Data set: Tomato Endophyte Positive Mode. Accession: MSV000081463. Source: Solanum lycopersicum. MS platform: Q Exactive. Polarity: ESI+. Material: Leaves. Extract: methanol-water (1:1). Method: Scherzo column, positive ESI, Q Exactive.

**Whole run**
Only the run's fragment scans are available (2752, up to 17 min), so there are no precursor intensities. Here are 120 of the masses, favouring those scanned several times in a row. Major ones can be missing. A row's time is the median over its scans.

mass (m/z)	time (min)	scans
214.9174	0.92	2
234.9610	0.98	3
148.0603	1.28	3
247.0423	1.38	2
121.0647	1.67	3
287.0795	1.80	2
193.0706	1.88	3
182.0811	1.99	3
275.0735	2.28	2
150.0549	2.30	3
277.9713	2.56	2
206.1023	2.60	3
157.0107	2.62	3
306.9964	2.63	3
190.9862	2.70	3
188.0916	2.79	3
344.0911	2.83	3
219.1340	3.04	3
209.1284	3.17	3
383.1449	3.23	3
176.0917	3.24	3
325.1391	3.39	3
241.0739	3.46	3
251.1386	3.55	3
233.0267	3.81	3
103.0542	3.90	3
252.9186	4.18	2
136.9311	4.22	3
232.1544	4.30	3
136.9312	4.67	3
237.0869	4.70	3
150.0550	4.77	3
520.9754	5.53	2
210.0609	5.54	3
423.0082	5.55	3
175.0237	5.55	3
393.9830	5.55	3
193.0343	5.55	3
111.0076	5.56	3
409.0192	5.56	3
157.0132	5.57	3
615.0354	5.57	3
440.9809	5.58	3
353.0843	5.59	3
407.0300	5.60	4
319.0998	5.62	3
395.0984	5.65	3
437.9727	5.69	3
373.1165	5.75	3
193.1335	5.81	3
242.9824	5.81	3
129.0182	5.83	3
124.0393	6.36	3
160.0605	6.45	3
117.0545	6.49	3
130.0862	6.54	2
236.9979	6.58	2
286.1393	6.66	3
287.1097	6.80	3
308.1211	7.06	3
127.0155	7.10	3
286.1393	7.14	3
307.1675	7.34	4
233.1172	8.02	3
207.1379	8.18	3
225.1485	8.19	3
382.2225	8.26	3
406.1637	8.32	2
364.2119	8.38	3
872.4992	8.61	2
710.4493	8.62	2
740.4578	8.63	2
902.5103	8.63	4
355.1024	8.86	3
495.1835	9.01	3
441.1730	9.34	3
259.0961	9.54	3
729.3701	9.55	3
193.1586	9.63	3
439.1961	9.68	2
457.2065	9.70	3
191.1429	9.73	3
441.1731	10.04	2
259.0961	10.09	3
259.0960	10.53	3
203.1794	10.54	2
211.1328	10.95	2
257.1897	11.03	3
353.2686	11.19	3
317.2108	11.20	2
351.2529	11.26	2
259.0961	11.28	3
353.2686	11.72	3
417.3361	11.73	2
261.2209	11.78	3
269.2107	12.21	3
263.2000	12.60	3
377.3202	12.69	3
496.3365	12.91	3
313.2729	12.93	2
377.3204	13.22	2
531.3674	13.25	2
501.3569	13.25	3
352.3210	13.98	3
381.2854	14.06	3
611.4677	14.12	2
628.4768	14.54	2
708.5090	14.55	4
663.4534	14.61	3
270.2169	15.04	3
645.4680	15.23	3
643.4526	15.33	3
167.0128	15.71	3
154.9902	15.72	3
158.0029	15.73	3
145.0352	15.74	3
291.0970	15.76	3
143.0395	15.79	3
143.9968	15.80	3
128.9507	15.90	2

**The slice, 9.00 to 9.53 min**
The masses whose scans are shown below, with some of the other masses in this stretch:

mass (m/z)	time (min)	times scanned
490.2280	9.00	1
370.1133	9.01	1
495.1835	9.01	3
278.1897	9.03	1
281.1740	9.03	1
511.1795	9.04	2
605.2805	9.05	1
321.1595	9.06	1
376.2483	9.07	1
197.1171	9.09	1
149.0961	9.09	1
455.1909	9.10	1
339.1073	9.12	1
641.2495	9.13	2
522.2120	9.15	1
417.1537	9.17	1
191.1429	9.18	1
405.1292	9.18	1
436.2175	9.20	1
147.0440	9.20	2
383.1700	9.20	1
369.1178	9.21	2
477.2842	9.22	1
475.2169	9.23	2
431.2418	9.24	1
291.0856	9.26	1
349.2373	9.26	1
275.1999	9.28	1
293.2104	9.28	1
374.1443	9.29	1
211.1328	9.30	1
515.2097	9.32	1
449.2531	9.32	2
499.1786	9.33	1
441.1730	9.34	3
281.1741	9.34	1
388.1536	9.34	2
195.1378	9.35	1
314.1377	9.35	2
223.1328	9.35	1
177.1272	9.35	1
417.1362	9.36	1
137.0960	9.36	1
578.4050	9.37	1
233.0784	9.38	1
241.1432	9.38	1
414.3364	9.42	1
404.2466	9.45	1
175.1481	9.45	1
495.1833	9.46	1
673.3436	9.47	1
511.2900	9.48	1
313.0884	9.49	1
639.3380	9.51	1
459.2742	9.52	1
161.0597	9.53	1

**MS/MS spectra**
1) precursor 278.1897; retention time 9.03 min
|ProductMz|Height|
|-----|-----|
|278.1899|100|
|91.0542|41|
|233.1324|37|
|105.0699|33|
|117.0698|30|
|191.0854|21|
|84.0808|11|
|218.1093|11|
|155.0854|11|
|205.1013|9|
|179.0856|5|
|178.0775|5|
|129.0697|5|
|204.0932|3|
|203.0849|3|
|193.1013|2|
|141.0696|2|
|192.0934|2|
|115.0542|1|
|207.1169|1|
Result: Neutral formula C20H23N ([M+H]+); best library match Amitriptyline, SMILES CN(C)CCC=C1c2ccccc2CCc2ccccc21.
Peak assignments: m/z 278.1899 C20H24N+ (precursor); m/z 233.1324 C18H17+; m/z 218.1093 C17H14+•; m/z 207.1169 C16H15+ (piece *C=C1c2ccccc2CCc2ccccc21); m/z 205.1013 C16H13+ (piece *C=C1c2ccccc2CCc2ccccc21); m/z 193.1013 C15H13+; m/z 191.0854 C15H11+; m/z 179.0856 C14H11+; m/z 178.0775 C14H10+•; m/z 155.0854 C12H11+; m/z 141.0696 C11H9+; m/z 129.0697 C10H9+; m/z 117.0698 C9H9+; m/z 115.0542 C9H7+; m/z 105.0699 C8H9+; m/z 91.0542 C7H7+ benzyl/tropylium; m/z 84.0808 C5H10N+

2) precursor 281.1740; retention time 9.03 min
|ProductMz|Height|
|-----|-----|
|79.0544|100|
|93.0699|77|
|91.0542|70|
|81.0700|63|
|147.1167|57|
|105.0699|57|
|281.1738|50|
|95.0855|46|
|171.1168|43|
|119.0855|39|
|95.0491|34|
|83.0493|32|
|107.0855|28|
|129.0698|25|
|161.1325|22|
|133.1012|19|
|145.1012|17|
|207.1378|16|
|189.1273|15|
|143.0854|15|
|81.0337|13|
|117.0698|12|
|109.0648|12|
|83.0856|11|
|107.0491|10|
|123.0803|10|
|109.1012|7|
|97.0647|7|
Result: Composition C16H25O4+; not identified further.
Peak assignments: m/z 281.1738 C16H25O4+ (precursor); m/z 207.1378 C13H19O2+; m/z 189.1273 C13H17O+; m/z 171.1168 C13H15+; m/z 161.1325 C12H17+; m/z 147.1167 C11H15+; m/z 145.1012 C11H13+; m/z 143.0854 C11H11+; m/z 133.1012 C10H13+; m/z 129.0698 C10H9+; m/z 123.0803 C8H11O+; m/z 119.0855 C9H11+; m/z 117.0698 C9H9+; m/z 109.1012 C8H13+; m/z 109.0648 C7H9O+; m/z 107.0855 C8H11+; m/z 107.0491 C7H7O+; m/z 105.0699 C8H9+; m/z 97.0647 C6H9O+; m/z 95.0855 C7H11+; m/z 95.0491 C6H7O+; m/z 93.0699 C7H9+; m/z 91.0542 C7H7+; m/z 83.0856 C6H11+; m/z 83.0493 C5H7O+; m/z 81.0700 C6H9+; m/z 81.0337 C5H5O+; m/z 79.0544 C6H7+

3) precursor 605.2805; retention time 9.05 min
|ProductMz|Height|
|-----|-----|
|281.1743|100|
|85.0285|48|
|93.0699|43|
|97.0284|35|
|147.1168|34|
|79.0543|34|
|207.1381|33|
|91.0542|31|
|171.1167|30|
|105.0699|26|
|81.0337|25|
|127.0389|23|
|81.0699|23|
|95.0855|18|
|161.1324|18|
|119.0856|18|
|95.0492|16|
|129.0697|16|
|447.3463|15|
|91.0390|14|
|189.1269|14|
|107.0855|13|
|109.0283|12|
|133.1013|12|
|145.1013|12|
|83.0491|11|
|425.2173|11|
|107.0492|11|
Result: Likely formula C28H44O14 ([M+H]+, ion C28H45O14+).
Peak assignments: m/z 425.2173 C22H33O8+; m/z 281.1743 C16H25O4+; m/z 207.1381 C13H19O2+; m/z 189.1269 C13H17O+; m/z 171.1167 C13H15+; m/z 161.1324 C12H17+; m/z 147.1168 C11H15+; m/z 145.1013 C11H13+; m/z 133.1013 C10H13+; m/z 129.0697 C10H9+; m/z 127.0389 C6H7O3+; m/z 119.0856 C9H11+; m/z 109.0283 C6H5O2+; m/z 107.0855 C8H11+; m/z 107.0492 C7H7O+; m/z 105.0699 C8H9+; m/z 97.0284 C5H5O2+; m/z 95.0855 C7H11+; m/z 95.0492 C6H7O+; m/z 93.0699 C7H9+; m/z 91.0542 C7H7+; m/z 91.0390 C3H7O3+; m/z 85.0285 C4H5O2+; m/z 83.0491 C5H7O+; m/z 81.0699 C6H9+; m/z 81.0337 C5H5O+; m/z 79.0543 C6H7+

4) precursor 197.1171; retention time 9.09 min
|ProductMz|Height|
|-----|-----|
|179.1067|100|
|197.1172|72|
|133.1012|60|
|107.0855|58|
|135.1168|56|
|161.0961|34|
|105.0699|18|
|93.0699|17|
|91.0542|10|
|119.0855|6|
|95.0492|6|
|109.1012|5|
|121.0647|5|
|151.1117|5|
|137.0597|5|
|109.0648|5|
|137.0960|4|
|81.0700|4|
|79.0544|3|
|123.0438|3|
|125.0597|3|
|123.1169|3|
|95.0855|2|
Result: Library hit: Loliolide; C11H16O3; [M+H]+; CC1(C)CC(O)CC2(C)OC(=O)C=C12.
Peak assignments: m/z 197.1172 C11H17O3+ (precursor); m/z 179.1067 C11H15O2+; m/z 161.0961 C11H13O+; m/z 151.1117 C10H15O+; m/z 137.0960 C9H13O+; m/z 137.0597 C8H9O2+; m/z 135.1168 C10H15+; m/z 133.1012 C10H13+; m/z 123.1169 C9H15+; m/z 123.0438 C7H7O2+; m/z 121.0647 C8H9O+; m/z 119.0855 C9H11+; m/z 109.1012 C8H13+; m/z 109.0648 C7H9O+; m/z 107.0855 C8H11+; m/z 105.0699 C8H9+; m/z 95.0855 C7H11+; m/z 95.0492 C6H7O+; m/z 93.0699 C7H9+; m/z 91.0542 C7H7+; m/z 81.0700 C6H9+; m/z 79.0544 C6H7+

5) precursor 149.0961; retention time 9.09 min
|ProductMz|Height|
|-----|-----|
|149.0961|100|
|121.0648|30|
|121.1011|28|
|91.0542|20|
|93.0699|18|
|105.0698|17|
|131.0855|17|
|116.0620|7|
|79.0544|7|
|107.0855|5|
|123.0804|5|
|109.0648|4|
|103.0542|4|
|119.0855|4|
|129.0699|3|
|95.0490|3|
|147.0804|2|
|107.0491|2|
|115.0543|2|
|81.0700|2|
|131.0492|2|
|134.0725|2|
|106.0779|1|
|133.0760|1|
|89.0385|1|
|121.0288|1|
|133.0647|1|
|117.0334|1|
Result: Composition C10H13O+; not identified further.
Peak assignments: m/z 149.0961 C10H13O+ (precursor); m/z 131.0855 C10H11+; m/z 123.0804 C8H11O+; m/z 121.1011 C9H13+; m/z 121.0648 C8H9O+; m/z 119.0855 C9H11+; m/z 116.0620 C9H8+•; m/z 115.0543 C9H7+; m/z 109.0648 C7H9O+; m/z 107.0855 C8H11+; m/z 107.0491 C7H7O+; m/z 105.0698 C8H9+; m/z 103.0542 C8H7+; m/z 95.0490 C6H7O+; m/z 93.0699 C7H9+; m/z 91.0542 C7H7+; m/z 81.0700 C6H9+; m/z 79.0544 C6H7+

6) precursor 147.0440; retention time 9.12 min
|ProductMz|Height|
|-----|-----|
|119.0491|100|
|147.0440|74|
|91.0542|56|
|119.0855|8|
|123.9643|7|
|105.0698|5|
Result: Composition C9H7O2+; not identified further.
Peak assignments: m/z 147.0440 C9H7O2+ (precursor); m/z 119.0491 C8H7O+; m/z 91.0542 C7H7+

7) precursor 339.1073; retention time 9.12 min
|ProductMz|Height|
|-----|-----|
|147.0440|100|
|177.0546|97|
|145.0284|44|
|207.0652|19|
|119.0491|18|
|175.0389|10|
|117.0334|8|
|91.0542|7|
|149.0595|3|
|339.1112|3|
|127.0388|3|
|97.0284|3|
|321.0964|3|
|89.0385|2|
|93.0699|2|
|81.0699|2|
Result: Composition C16H19O8+; not identified further.
Peak assignments: m/z 339.1112 C16H19O8+ (precursor); m/z 207.0652 C11H11O4+; m/z 177.0546 C10H9O3+; m/z 175.0389 C10H7O3+; m/z 147.0440 C9H7O2+; m/z 145.0284 C9H5O2+; m/z 119.0491 C8H7O+; m/z 117.0334 C8H5O+; m/z 91.0542 C7H7+

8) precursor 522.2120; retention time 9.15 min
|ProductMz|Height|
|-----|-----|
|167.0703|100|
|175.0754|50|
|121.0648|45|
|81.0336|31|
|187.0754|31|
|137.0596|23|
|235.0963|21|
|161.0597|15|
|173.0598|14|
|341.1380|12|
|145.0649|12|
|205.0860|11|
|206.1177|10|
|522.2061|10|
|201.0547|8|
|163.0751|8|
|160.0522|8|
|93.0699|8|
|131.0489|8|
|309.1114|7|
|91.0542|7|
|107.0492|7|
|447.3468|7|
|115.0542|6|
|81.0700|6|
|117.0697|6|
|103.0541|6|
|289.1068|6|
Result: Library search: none. Tentative formulas, best first: C29H32NO8+ 0.82. Under C29H32NO8+: fragment formulas: 341.1380 C20H21O5+, 309.1114 C19H17O4+, 289.1068 C16H17O5+, 235.0963 C13H15O4+, 206.1177 C12H16NO2+, 205.0860 C12H13O3+, 201.0547 C12H9O3+, 187.0754 C12H11O2+, 175.0754 C11H11O2+, 173.0598 C11H9O2+, 167.0703 C9H11O3+, 163.0751 C10H11O2+, 161.0597 C10H9O2+, 145.0649 C10H9O+, 137.0596 C8H9O2+, 131.0489 C9H7O+, 121.0648 C8H9O+, 117.0697 C9H9+, 115.0542 C9H7+, 107.0492 C7H7O+, 103.0541 C8H7+, 93.0699 C7H9+, 91.0542 C7H7+, 81.0700 C6H9+, 81.0336 C5H5O+.

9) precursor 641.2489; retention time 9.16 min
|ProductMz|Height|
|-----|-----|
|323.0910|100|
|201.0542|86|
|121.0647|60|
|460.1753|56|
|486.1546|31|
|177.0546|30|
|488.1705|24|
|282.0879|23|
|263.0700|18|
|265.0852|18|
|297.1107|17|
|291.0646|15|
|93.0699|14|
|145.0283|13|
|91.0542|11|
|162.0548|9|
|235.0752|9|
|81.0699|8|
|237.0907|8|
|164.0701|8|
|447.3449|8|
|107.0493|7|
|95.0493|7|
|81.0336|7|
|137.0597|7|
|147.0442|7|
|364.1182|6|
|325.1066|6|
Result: Likely formula C36H36N2O9 ([M+H]+, ion C36H37N2O9+).
Peak assignments: m/z 488.1705 C28H26NO7+; m/z 486.1546 C28H24NO7+; m/z 460.1753 C27H26NO6+; m/z 364.1182 C21H18NO5+; m/z 325.1066 C19H17O5+; m/z 323.0910 C19H15O5+; m/z 291.0646 C18H11O4+; m/z 282.0879 C17H14O4+•; m/z 265.0852 C17H13O3+; m/z 263.0700 C17H11O3+; m/z 237.0907 C16H13O2+; m/z 235.0752 C16H11O2+; m/z 201.0542 C12H9O3+; m/z 177.0546 C10H9O3+; m/z 164.0701 C9H10NO2+; m/z 162.0548 C9H8NO2+; m/z 147.0442 C9H7O2+; m/z 145.0283 C9H5O2+; m/z 137.0597 C8H9O2+; m/z 121.0647 C8H9O+; m/z 107.0493 C7H7O+; m/z 95.0493 C6H7O+; m/z 93.0699 C7H9+; m/z 91.0542 C7H7+; m/z 81.0699 C6H9+; m/z 81.0336 C5H5O+

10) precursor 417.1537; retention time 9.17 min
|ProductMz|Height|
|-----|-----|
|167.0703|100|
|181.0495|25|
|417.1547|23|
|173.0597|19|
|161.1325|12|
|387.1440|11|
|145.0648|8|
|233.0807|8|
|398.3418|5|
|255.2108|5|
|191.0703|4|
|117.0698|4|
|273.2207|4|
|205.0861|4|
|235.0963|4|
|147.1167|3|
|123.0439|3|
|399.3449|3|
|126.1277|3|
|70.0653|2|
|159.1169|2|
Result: Composition C22H25O8+; not identified further.
Possible structures for C22H26O9 [M+H-H2O]+ (probability): Ciwujiatone, COc1cc(C(=O)C2COC(c3cc(OC)c(O)c(OC)c3)C2CO)cc(OC)c1O: 0.22; something else: 0.78
Peak assignments: m/z 417.1547 C22H25O8+ (precursor); m/z 387.1440 C21H23O7+; m/z 233.0807 C13H13O4+; m/z 191.0703 C11H11O3+; m/z 181.0495 C9H9O4+; m/z 173.0597 C11H9O2+; m/z 167.0703 C9H11O3+; m/z 161.1325 C12H17+; m/z 145.0648 C10H9O+; m/z 117.0698 C9H9+

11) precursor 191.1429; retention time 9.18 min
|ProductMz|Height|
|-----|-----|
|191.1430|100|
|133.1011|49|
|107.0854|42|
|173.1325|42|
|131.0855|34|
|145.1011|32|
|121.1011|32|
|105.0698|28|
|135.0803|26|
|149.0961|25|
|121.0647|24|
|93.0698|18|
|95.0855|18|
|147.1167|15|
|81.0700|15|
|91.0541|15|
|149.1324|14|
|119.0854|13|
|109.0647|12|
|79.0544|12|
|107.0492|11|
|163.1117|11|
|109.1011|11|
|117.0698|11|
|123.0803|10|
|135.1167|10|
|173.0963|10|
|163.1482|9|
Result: Composition C13H19O+; not identified further.
Peak assignments: m/z 191.1430 C13H19O+ (precursor); m/z 173.1325 C13H17+; m/z 163.1482 C12H19+; m/z 163.1117 C11H15O+; m/z 149.1324 C11H17+; m/z 149.0961 C10H13O+; m/z 147.1167 C11H15+; m/z 145.1011 C11H13+; m/z 135.1167 C10H15+; m/z 135.0803 C9H11O+; m/z 133.1011 C10H13+; m/z 131.0855 C10H11+; m/z 123.0803 C8H11O+; m/z 121.1011 C9H13+; m/z 121.0647 C8H9O+; m/z 119.0854 C9H11+; m/z 117.0698 C9H9+; m/z 109.1011 C8H13+; m/z 109.0647 C7H9O+; m/z 107.0854 C8H11+; m/z 107.0492 C7H7O+; m/z 105.0698 C8H9+; m/z 95.0855 C7H11+; m/z 93.0698 C7H9+; m/z 91.0541 C7H7+; m/z 81.0700 C6H9+; m/z 79.0544 C6H7+

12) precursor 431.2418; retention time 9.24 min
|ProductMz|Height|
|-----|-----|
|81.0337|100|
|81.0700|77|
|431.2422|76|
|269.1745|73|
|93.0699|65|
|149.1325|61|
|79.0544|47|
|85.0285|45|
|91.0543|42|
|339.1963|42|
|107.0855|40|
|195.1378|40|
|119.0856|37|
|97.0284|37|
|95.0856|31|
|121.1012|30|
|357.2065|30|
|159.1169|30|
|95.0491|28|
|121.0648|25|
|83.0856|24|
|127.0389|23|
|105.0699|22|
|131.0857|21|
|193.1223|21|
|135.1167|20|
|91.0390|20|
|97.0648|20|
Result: Tentative composition C25H35O6+.
Peak assignments: m/z 431.2422 C25H35O6+ (precursor); m/z 357.2065 C22H29O4+; m/z 339.1963 C22H27O3+; m/z 269.1745 C15H25O4+; m/z 195.1378 C12H19O2+; m/z 193.1223 C12H17O2+; m/z 159.1169 C12H15+; m/z 149.1325 C11H17+; m/z 135.1167 C10H15+; m/z 131.0857 C10H11+; m/z 127.0389 C6H7O3+; m/z 121.1012 C9H13+; m/z 121.0648 C8H9O+; m/z 119.0856 C9H11+; m/z 107.0855 C8H11+; m/z 105.0699 C8H9+; m/z 97.0648 C6H9O+; m/z 97.0284 C5H5O2+; m/z 95.0856 C7H11+; m/z 95.0491 C6H7O+; m/z 93.0699 C7H9+; m/z 91.0543 C7H7+; m/z 91.0390 C3H7O3+; m/z 85.0285 C4H5O2+; m/z 83.0856 C6H11+; m/z 81.0700 C6H9+; m/z 81.0337 C5H5O+; m/z 79.0544 C6H7+

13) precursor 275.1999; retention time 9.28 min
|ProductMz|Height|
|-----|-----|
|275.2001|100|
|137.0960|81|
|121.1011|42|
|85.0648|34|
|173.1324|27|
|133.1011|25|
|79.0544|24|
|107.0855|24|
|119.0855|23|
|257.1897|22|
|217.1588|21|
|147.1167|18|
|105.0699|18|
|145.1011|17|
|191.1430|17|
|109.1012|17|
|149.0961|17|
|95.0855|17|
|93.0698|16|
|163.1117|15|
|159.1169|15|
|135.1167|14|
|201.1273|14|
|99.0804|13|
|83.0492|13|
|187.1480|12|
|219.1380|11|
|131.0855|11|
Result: Composition C18H27O2+; not identified further.
Peak assignments: m/z 275.2001 C18H27O2+ (precursor); m/z 257.1897 C18H25O+; m/z 219.1380 C14H19O2+; m/z 217.1588 C15H21O+; m/z 201.1273 C14H17O+; m/z 191.1430 C13H19O+; m/z 187.1480 C14H19+; m/z 173.1324 C13H17+; m/z 163.1117 C11H15O+; m/z 159.1169 C12H15+; m/z 149.0961 C10H13O+; m/z 147.1167 C11H15+; m/z 145.1011 C11H13+; m/z 137.0960 C9H13O+; m/z 135.1167 C10H15+; m/z 133.1011 C10H13+; m/z 131.0855 C10H11+; m/z 121.1011 C9H13+; m/z 119.0855 C9H11+; m/z 109.1012 C8H13+; m/z 107.0855 C8H11+; m/z 105.0699 C8H9+; m/z 99.0804 C6H11O+; m/z 95.0855 C7H11+; m/z 93.0698 C7H9+; m/z 85.0648 C5H9O+; m/z 83.0492 C5H7O+; m/z 79.0544 C6H7+

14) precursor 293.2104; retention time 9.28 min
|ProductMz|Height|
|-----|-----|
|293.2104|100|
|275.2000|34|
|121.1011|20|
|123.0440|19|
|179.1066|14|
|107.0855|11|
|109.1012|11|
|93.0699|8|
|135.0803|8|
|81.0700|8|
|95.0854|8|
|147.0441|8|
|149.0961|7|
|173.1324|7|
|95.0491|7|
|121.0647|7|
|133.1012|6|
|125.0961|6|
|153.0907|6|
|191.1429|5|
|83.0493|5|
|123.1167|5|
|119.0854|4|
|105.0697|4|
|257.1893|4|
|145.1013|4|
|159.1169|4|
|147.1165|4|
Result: Composition C18H29O3+; not identified further. May be an in-source fragment.
Peak assignments: m/z 293.2104 C18H29O3+ (precursor); m/z 275.2000 C18H27O2+; m/z 257.1893 C18H25O+; m/z 191.1429 C13H19O+; m/z 179.1066 C11H15O2+; m/z 173.1324 C13H17+; m/z 159.1169 C12H15+; m/z 153.0907 C9H13O2+; m/z 149.0961 C10H13O+; m/z 147.1165 C11H15+; m/z 147.0441 C9H7O2+; m/z 145.1013 C11H13+; m/z 135.0803 C9H11O+; m/z 133.1012 C10H13+; m/z 125.0961 C8H13O+; m/z 123.1167 C9H15+; m/z 123.0440 C7H7O2+; m/z 121.1011 C9H13+; m/z 121.0647 C8H9O+; m/z 119.0854 C9H11+; m/z 109.1012 C8H13+; m/z 107.0855 C8H11+; m/z 105.0697 C8H9+; m/z 95.0854 C7H11+; m/z 95.0491 C6H7O+; m/z 93.0699 C7H9+; m/z 83.0493 C5H7O+; m/z 81.0700 C6H9+

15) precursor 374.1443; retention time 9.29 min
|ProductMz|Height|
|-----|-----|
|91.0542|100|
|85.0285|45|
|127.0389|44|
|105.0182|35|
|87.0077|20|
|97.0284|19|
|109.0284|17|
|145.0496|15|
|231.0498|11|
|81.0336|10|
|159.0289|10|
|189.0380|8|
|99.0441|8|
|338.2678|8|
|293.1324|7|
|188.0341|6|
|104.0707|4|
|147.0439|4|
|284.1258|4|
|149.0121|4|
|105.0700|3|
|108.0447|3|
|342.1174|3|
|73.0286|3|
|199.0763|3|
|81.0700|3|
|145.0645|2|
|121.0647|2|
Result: [M+NH4]+ of C16H20O9; a weak lead is O=C(O)CC(=O)OCC1OC(OCc2ccccc2)C(O)C(O)C1O or something close to it.
Peak assignments: m/z 231.0498 C9H11O7+; m/z 188.0341 C10H6NO3+; m/z 159.0289 C6H7O5+; m/z 145.0496 C6H9O4+; m/z 127.0389 C6H7O3+; m/z 109.0284 C6H5O2+; m/z 105.0182 C3H5O4+; m/z 99.0441 C5H7O2+; m/z 97.0284 C5H5O2+; m/z 91.0542 C7H7+; m/z 87.0077 C3H3O3+; m/z 85.0285 C4H5O2+; m/z 81.0336 C5H5O+

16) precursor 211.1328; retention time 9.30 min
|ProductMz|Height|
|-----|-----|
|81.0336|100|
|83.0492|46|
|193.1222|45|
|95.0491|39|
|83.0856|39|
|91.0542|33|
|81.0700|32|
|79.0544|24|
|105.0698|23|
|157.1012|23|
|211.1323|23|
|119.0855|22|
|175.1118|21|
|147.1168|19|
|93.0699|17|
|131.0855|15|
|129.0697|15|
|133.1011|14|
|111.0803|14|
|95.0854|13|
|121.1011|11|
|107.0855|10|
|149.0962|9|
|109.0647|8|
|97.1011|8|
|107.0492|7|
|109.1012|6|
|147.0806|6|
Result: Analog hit: Brassylic acid | O=C(O)CCCCCCCCCCCC(=O)O | [M+H-H2O]+ | delta -16.0313 | -CH4. (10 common, 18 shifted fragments) Ion formula C12H19O3+. The link is tentative.
Peak assignments: m/z 211.1323 C12H19O3+ (precursor); m/z 193.1222 C12H17O2+; m/z 175.1118 C12H15O+; m/z 157.1012 C12H13+; m/z 147.1168 C11H15+; m/z 133.1011 C10H13+; m/z 131.0855 C10H11+; m/z 129.0697 C10H9+; m/z 121.1011 C9H13+; m/z 119.0855 C9H11+; m/z 111.0803 C7H11O+; m/z 109.1012 C8H13+; m/z 109.0647 C7H9O+; m/z 107.0855 C8H11+; m/z 105.0698 C8H9+; m/z 97.1011 C7H13+; m/z 95.0854 C7H11+; m/z 95.0491 C6H7O+; m/z 93.0699 C7H9+; m/z 91.0542 C7H7+; m/z 83.0856 C6H11+; m/z 83.0492 C5H7O+; m/z 81.0700 C6H9+; m/z 81.0336 C5H5O+; m/z 79.0544 C6H7+

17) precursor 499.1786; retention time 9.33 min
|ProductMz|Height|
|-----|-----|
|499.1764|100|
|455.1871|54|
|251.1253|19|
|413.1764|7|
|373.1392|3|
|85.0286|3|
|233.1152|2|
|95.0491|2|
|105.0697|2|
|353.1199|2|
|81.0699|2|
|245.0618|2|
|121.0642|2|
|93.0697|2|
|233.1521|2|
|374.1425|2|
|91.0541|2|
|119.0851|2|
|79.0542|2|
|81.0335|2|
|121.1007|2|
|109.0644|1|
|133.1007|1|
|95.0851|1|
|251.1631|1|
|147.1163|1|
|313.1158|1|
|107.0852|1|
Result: Tentative composition C21H32NaO12+.
Peak assignments: m/z 499.1764 C21H32NaO12+ (precursor); m/z 455.1871 C20H32NaO10+; m/z 413.1764 C18H30NaO9+; m/z 251.1253 C12H20NaO4+; m/z 233.1152 C12H18NaO3+; m/z 95.0491 C6H7O+; m/z 85.0286 C4H5O2+

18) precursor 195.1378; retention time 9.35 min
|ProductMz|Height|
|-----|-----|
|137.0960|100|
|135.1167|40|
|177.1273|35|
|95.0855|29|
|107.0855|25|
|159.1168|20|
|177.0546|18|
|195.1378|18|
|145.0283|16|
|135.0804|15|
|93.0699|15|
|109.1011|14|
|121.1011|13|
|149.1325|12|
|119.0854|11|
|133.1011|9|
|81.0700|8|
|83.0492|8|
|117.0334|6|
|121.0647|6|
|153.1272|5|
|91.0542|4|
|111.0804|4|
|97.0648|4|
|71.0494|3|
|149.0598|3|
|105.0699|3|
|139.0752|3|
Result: Composition C12H19O2+; not identified further.
Peak assignments: m/z 195.1378 C12H19O2+ (precursor); m/z 177.1273 C12H17O+; m/z 159.1168 C12H15+; m/z 153.1272 C10H17O+; m/z 149.1325 C11H17+; m/z 137.0960 C9H13O+; m/z 135.1167 C10H15+; m/z 135.0804 C9H11O+; m/z 133.1011 C10H13+; m/z 121.1011 C9H13+; m/z 121.0647 C8H9O+; m/z 119.0854 C9H11+; m/z 111.0804 C7H11O+; m/z 109.1011 C8H13+; m/z 107.0855 C8H11+; m/z 95.0855 C7H11+; m/z 93.0699 C7H9+; m/z 91.0542 C7H7+; m/z 83.0492 C5H7O+; m/z 81.0700 C6H9+

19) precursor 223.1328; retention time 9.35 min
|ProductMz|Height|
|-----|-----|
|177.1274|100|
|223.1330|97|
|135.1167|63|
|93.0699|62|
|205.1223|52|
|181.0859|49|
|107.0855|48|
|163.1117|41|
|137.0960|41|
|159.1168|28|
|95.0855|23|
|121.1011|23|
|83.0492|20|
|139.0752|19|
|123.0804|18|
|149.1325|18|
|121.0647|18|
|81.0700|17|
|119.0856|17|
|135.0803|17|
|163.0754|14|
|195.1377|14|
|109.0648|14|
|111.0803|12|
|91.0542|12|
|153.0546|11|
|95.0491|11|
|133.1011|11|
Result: Composition C13H19O3+; not identified further.
Peak assignments: m/z 223.1330 C13H19O3+ (precursor); m/z 205.1223 C13H17O2+; m/z 195.1377 C12H19O2+; m/z 181.0859 C10H13O3+; m/z 177.1274 C12H17O+; m/z 163.1117 C11H15O+; m/z 163.0754 C10H11O2+; m/z 159.1168 C12H15+; m/z 153.0546 C8H9O3+; m/z 149.1325 C11H17+; m/z 139.0752 C8H11O2+; m/z 137.0960 C9H13O+; m/z 135.1167 C10H15+; m/z 135.0803 C9H11O+; m/z 133.1011 C10H13+; m/z 123.0804 C8H11O+; m/z 121.1011 C9H13+; m/z 121.0647 C8H9O+; m/z 119.0856 C9H11+; m/z 111.0803 C7H11O+; m/z 109.0648 C7H9O+; m/z 107.0855 C8H11+; m/z 95.0855 C7H11+; m/z 95.0491 C6H7O+; m/z 93.0699 C7H9+; m/z 91.0542 C7H7+; m/z 83.0492 C5H7O+; m/z 81.0700 C6H9+

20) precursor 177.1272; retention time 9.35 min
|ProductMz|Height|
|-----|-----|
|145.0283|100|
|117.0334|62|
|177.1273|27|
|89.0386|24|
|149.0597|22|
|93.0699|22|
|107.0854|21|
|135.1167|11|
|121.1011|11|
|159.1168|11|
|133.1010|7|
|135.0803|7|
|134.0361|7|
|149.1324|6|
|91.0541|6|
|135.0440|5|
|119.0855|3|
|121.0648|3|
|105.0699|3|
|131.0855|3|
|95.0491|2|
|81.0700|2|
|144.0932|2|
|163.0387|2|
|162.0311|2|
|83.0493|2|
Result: Composition C12H17O+; not identified further. Some main peaks are unassigned, so the spectrum may be mixed.

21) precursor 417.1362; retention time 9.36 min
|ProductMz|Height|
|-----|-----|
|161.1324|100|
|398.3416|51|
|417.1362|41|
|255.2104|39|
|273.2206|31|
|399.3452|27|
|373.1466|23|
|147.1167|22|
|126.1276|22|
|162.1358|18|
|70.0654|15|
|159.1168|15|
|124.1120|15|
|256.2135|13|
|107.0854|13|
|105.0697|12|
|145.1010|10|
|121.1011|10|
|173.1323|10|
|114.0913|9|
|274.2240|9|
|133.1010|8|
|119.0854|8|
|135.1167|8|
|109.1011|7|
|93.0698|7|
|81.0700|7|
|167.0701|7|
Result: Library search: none. No formula scored well. Neutral losses: CO2 to 373.1466. Fragments with one fitting formula: 173.1323 C13H17+, 161.1324 C12H17+, 159.1168 C12H15+, 147.1167 C11H15+, 145.1010 C11H13+, 135.1167 C10H15+, 133.1010 C10H13+, 126.1276 C8H16N+, 124.1120 C8H14N+, 121.1011 C9H13+, 119.0854 C9H11+, 114.0913 C6H12NO+, 109.1011 C8H13+, 107.0854 C8H11+, 105.0697 C8H9+, 93.0698 C7H9+, 81.0700 C6H9+, 70.0654 C4H8N+. Commonly read as 70.0654 (proline immonium), though other structures fit.

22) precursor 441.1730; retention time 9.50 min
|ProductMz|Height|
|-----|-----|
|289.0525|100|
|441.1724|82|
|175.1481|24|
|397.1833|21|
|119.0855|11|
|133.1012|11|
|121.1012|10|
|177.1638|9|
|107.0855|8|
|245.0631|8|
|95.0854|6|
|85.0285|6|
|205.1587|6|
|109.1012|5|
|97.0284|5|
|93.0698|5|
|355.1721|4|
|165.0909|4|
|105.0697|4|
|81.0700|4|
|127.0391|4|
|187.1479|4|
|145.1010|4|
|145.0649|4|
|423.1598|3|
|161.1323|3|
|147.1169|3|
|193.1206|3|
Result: Tentative composition C19H30NaO10+.
Peak assignments: m/z 441.1724 C19H30NaO10+ (precursor); m/z 397.1833 C18H30NaO8+; m/z 355.1721 C16H28NaO7+; m/z 289.0525 C9H14NaO9+; m/z 245.0631 C8H14NaO7+; m/z 205.1587 C14H21O+; m/z 177.1638 C13H21+; m/z 175.1481 C13H19+; m/z 165.0909 C10H13O2+; m/z 133.1012 C10H13+; m/z 121.1012 C9H13+; m/z 119.0855 C9H11+; m/z 109.1012 C8H13+; m/z 107.0855 C8H11+; m/z 105.0697 C8H9+; m/z 97.0284 C5H5O2+; m/z 95.0854 C7H11+; m/z 93.0698 C7H9+; m/z 85.0285 C4H5O2+

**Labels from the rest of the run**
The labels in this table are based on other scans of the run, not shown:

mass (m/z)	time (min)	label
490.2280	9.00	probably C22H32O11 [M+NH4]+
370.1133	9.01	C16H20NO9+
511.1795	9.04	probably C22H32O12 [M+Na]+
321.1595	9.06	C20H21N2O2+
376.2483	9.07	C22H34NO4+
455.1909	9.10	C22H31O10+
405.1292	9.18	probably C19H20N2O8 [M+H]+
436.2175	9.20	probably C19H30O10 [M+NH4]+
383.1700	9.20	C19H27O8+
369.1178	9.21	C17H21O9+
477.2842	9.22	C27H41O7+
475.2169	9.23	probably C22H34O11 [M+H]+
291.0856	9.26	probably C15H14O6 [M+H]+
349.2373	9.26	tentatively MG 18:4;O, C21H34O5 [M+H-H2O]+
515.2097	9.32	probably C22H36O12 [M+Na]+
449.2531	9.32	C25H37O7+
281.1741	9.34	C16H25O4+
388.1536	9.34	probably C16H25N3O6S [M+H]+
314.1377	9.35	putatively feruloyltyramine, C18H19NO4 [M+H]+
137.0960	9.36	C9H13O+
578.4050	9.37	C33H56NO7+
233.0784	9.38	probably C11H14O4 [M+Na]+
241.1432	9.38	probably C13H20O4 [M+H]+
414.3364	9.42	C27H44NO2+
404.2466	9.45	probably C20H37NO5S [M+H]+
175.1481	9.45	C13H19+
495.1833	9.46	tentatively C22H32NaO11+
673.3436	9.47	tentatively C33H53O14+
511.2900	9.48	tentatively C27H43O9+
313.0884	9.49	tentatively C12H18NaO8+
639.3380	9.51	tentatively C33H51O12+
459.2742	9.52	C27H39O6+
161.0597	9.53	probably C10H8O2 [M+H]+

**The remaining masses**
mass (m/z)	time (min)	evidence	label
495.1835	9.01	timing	probably [M+Na]+ of the molecule that gives 490.2280 (C22H32O11)
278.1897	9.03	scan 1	putatively Amitriptyline, C20H23N [M+H]+
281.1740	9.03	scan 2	C16H25O4+
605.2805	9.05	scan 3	probably C28H44O14 [M+H]+
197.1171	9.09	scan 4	putatively Loliolide, C11H16O3 [M+H]+
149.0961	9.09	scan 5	C10H13O+
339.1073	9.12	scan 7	C16H19O8+
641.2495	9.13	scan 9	probably C36H36N2O9 [M+H]+
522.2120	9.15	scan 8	unknown
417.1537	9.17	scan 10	C22H25O8+
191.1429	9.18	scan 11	C13H19O+
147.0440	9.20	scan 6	C9H7O2+
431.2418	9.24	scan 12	tentatively C25H35O6+
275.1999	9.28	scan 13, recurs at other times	C18H27O2+ (perhaps background, or a peak's tail)
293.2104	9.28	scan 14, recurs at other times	C18H29O3+ (perhaps background, or a peak's tail)
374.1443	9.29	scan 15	tentatively O=C(O)CC(=O)OCC1OC(OCc2ccccc2)C(O)C(O)C1O or an isomer, C16H20O9 [M+NH4]+
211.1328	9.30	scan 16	C12H19O3+
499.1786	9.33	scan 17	tentatively C21H32NaO12+
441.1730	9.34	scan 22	tentatively C19H30NaO10+
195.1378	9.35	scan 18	C12H19O2+
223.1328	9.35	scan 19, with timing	probably [M+H-H2O]+ of the molecule that gives 241.1432 (C13H20O4)
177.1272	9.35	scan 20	probably C12H17O+ (the spectrum may be mixed)
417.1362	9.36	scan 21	unknown

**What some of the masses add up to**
- At 9.00 min, 2 masses probably come from one molecule, C22H32O11: 490.2280 [M+NH4]+ and 495.1835 [M+Na]+.
- At 9.38 min, 2 masses probably come from one molecule, C13H20O4: 241.1432 [M+H]+ and 223.1328 [M+H-H2O]+.